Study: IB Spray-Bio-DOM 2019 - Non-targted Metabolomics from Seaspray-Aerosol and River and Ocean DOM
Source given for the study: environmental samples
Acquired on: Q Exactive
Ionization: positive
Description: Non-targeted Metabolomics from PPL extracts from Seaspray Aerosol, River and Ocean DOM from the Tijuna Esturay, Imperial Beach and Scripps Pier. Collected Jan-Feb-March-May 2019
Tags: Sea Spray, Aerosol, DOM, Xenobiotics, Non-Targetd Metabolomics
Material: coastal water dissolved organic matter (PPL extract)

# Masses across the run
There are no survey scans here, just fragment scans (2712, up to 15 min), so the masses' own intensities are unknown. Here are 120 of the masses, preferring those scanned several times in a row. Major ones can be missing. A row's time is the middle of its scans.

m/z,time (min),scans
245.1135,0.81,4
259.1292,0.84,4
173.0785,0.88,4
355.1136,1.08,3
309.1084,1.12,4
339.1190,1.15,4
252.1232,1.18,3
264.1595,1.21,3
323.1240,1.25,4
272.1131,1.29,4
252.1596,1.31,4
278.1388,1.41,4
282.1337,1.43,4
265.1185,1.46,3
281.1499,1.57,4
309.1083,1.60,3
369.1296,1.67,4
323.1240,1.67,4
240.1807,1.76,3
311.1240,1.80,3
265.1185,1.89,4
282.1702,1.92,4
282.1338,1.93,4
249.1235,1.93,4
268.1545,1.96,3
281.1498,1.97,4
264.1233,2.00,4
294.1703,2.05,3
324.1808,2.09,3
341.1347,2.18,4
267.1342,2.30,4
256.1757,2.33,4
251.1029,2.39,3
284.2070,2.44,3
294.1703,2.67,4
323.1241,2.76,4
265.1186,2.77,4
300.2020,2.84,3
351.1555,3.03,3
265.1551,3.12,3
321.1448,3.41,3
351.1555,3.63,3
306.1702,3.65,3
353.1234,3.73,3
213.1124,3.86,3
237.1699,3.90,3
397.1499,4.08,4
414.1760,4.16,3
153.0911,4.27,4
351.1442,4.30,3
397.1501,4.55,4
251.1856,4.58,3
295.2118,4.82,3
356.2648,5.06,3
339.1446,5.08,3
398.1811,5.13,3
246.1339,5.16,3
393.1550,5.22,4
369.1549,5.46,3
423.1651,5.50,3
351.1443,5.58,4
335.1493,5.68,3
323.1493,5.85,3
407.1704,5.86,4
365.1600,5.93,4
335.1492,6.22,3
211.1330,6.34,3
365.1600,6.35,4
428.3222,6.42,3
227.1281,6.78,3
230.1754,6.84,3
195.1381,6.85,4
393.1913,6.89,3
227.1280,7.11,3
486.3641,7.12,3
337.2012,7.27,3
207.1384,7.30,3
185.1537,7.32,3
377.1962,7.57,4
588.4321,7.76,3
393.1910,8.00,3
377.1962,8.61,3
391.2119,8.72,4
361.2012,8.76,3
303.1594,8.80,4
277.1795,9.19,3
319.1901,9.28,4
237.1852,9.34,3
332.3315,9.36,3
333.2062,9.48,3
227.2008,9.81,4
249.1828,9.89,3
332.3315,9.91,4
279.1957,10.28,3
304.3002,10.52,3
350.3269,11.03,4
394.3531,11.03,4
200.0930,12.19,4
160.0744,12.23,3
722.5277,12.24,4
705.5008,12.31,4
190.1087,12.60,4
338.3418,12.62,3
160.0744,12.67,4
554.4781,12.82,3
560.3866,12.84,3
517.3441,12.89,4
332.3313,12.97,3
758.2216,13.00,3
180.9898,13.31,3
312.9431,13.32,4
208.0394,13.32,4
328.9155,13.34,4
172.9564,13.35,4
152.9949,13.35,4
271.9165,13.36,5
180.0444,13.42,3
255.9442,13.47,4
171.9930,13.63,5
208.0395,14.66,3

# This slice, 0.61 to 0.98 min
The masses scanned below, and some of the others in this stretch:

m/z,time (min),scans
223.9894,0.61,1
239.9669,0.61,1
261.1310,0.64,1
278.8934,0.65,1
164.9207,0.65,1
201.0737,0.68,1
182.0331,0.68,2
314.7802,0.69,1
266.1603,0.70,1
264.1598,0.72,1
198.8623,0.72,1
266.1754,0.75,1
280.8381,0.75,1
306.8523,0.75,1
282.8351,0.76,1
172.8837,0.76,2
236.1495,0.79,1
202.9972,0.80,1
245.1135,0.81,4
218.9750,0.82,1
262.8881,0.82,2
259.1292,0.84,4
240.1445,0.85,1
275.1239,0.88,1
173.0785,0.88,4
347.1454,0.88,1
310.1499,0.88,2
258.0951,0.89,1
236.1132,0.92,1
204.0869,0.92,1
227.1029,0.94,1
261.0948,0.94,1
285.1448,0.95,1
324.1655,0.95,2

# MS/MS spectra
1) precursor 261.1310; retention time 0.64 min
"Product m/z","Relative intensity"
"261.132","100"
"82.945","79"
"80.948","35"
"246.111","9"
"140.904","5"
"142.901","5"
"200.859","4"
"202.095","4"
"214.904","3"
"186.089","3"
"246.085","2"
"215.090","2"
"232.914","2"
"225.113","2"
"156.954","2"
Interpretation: Likely inorganic or metal-containing ion. Confidence 0.80.

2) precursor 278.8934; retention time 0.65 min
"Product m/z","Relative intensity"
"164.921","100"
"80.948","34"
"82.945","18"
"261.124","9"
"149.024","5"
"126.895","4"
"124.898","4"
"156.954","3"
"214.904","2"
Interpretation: Likely inorganic or metal-containing ion. This scan alone may not settle the call. Confidence 0.78.

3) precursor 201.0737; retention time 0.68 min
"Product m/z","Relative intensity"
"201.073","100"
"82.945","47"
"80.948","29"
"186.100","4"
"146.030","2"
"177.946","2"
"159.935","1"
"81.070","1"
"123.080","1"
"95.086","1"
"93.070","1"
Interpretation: Tentative composition C7H14NaO5+. This scan alone may not settle the call.

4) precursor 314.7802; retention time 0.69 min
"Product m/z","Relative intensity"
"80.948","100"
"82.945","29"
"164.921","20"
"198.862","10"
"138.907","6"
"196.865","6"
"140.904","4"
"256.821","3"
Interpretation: Likely inorganic or metal-containing ion. Confidence 0.80.

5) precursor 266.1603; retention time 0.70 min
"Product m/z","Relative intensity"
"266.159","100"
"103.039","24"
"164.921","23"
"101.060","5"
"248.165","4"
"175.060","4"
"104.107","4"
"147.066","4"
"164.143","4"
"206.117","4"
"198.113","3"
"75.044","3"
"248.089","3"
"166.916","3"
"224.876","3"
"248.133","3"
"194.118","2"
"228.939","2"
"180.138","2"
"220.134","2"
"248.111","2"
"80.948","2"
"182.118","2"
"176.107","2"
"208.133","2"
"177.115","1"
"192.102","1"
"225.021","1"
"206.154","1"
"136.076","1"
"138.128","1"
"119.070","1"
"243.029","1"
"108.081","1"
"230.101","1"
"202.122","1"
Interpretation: Mass differences fit C6H10O5 to 104.107. Small ions: 147.066 C6H11O4+, 104.107 C5H14NO+, 103.039 C4H7O3+, 101.060 C5H9O2+, 75.044 C3H7O2+. Often a marker: 104.107 (choline); isomers are possible. Formula: undetermined. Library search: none.

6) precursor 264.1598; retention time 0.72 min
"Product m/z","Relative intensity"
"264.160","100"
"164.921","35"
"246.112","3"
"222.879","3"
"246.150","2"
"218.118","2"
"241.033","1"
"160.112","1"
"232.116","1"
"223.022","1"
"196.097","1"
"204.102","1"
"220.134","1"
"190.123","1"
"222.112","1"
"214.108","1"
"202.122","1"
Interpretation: Ion formula C15H22NO3+; adduct and structure open. This scan alone may not settle the call.

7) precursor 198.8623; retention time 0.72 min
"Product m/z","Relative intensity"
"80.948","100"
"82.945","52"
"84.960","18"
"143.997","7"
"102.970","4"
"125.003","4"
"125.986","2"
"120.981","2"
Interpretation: Likely inorganic or metal-containing ion. Confidence 0.80.

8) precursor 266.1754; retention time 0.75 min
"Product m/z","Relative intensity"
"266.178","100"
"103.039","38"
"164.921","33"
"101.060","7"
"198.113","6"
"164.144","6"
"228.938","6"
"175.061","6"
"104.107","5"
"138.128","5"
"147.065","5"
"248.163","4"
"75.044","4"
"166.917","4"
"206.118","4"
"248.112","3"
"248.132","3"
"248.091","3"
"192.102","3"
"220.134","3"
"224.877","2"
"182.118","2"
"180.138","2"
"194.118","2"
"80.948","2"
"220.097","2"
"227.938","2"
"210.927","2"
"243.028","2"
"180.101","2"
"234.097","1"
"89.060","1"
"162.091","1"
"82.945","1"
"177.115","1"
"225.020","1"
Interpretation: Mass differences fit C5H8 to 198.113. Small ions: 164.144 C11H18N+, 138.128 C9H16N+, 104.107 C5H14NO+, 103.039 C4H7O3+, 101.060 C5H9O2+, 75.044 C3H7O2+. Formula: undetermined. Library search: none.

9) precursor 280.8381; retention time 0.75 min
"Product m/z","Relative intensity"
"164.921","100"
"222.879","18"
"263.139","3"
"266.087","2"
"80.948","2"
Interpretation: Likely inorganic or metal-containing ion. Confidence 0.80.

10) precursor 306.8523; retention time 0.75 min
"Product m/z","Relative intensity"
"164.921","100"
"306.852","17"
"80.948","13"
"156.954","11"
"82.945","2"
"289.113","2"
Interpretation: Likely inorganic or metal-containing ion. Confidence 0.80.

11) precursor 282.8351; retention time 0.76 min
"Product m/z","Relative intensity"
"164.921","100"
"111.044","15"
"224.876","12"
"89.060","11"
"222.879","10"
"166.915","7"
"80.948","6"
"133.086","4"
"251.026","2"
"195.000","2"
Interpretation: Likely inorganic or metal-containing ion. Confidence 0.80.

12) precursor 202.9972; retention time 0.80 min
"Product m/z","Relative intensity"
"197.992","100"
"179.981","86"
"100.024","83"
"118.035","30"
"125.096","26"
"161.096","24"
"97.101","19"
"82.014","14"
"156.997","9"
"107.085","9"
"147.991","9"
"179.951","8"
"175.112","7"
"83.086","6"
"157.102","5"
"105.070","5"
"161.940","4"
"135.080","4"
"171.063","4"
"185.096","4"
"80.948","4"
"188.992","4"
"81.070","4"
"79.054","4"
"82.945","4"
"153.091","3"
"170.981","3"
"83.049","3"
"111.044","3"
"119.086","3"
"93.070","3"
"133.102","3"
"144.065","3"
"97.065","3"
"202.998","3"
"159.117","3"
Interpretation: Likely magnesium adduct ion: MgC4H7N2O4S+. Confidence 0.50.

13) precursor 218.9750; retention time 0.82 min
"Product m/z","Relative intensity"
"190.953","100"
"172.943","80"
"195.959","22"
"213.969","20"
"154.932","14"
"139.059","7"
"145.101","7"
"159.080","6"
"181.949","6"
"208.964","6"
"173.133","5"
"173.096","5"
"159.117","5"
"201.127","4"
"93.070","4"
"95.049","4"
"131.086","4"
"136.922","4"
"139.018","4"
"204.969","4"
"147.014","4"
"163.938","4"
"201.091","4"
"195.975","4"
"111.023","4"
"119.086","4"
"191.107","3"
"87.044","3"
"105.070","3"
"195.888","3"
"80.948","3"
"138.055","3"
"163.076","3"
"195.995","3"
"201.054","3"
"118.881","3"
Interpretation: Likely inorganic or metal-containing ion. Confidence 0.80.

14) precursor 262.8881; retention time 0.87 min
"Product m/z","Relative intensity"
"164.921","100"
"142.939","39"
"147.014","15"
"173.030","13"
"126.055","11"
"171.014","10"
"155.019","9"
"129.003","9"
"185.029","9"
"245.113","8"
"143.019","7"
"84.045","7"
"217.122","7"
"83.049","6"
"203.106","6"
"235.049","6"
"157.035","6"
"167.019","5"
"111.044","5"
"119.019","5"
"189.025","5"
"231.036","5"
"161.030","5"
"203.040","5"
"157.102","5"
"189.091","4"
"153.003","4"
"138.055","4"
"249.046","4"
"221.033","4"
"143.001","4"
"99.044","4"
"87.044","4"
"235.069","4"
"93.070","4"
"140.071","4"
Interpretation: Likely inorganic or metal-containing ion. This scan alone may not settle the call. Confidence 0.78.

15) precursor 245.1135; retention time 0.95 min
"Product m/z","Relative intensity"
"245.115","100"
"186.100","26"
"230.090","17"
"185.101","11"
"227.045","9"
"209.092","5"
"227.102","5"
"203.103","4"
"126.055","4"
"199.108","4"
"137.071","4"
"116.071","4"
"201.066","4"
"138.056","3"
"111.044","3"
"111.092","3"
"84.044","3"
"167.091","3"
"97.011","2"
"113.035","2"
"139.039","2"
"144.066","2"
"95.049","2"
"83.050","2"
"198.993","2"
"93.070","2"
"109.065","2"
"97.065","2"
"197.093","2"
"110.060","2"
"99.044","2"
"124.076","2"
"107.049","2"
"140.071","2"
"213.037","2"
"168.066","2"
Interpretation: [M+H]+ of C10H16N2O5; best candidate, uncertain: palythine, COC1C(=N)CC(O)(CO)CC1=NCC(=O)O. Confidence 0.67.
Possible structures for C10H16N2O5 [M+H]+ (probability):
  palythine, COC1C(=N)CC(O)(CO)CC1=NCC(=O)O: 0.67
  other: 0.33
Peak assignments:
  83.050: C5H7O+
  84.044: C4H6NO+
  93.070: C7H9+
  95.049: C6H7O+
  97.065: C6H9O+
  99.044: C5H7O2+
  107.049: C7H7O+
  109.065: C7H9O+
  110.060: C6H8NO+
  111.044: C6H7O2+
  111.092: C6H11N2+
  113.035: C4H5N2O2+
  116.071: C5H10NO2+
  124.076: C7H10NO+
  126.055: C6H8NO2+
  137.071: C7H9N2O+
  138.056: C7H8NO2+
  139.039: C7H7O3+
  140.071: C7H10NO2+
  144.066: C6H10NO3+
  167.091: C6H15O5+ loss of C4H2N2
  168.066: C8H10NO3+ loss of C2H7NO2
  197.093: C9H13N2O3+ loss of CH4O2
  199.108: C9H15N2O3+ loss of CH2O2
  203.103: C8H15N2O4+ loss of C2H2O
  209.092: C10H13N2O3+ loss of 2 H2O
  230.090: C9H14N2O5+•
  245.115: C10H17N2O5+ (precursor)

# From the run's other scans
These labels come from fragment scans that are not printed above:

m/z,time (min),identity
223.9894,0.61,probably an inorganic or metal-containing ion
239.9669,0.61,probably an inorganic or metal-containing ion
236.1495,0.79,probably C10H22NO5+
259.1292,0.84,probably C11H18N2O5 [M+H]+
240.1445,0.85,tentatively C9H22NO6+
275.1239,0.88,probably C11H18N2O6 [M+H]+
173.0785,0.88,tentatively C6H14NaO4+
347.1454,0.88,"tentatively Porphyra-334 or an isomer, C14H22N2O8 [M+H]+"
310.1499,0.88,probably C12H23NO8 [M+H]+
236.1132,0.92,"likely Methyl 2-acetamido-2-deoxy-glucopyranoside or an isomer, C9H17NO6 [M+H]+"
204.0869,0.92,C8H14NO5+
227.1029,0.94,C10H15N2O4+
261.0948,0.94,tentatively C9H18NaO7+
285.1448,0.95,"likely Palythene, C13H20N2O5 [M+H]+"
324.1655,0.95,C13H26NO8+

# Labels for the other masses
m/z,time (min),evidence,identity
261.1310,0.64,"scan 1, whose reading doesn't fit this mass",not assigned
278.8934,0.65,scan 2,probably an inorganic or metal-containing ion
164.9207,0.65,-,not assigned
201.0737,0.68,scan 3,tentatively C7H14NaO5+
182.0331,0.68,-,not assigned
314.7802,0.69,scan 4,probably an inorganic or metal-containing ion
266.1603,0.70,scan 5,not assigned
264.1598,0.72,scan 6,probably C15H22NO3+
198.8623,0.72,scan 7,probably an inorganic or metal-containing ion
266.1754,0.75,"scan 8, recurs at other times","not assigned (perhaps background, or a peak's tail)"
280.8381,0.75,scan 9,probably an inorganic or metal-containing ion
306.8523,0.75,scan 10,probably an inorganic or metal-containing ion
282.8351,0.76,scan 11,probably an inorganic or metal-containing ion
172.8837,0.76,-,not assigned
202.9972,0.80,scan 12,probably a magnesium adduct ion
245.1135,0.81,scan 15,"tentatively palythine, C10H16N2O5 [M+H]+"
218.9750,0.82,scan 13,probably an inorganic or metal-containing ion
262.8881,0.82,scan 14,probably an inorganic or metal-containing ion
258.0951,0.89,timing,probably [M+Na]+ of the molecule that gives 236.1132 (likely Methyl 2-acetamido-2-deoxy-glucopyranoside or an isomer)

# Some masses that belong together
- At 0.92 min, 2 masses probably come from one molecule, likely Methyl 2-acetamido-2-deoxy-glucopyranoside or an isomer (C9H17NO6): 236.1132 [M+H]+ and 258.0951 [M+Na]+.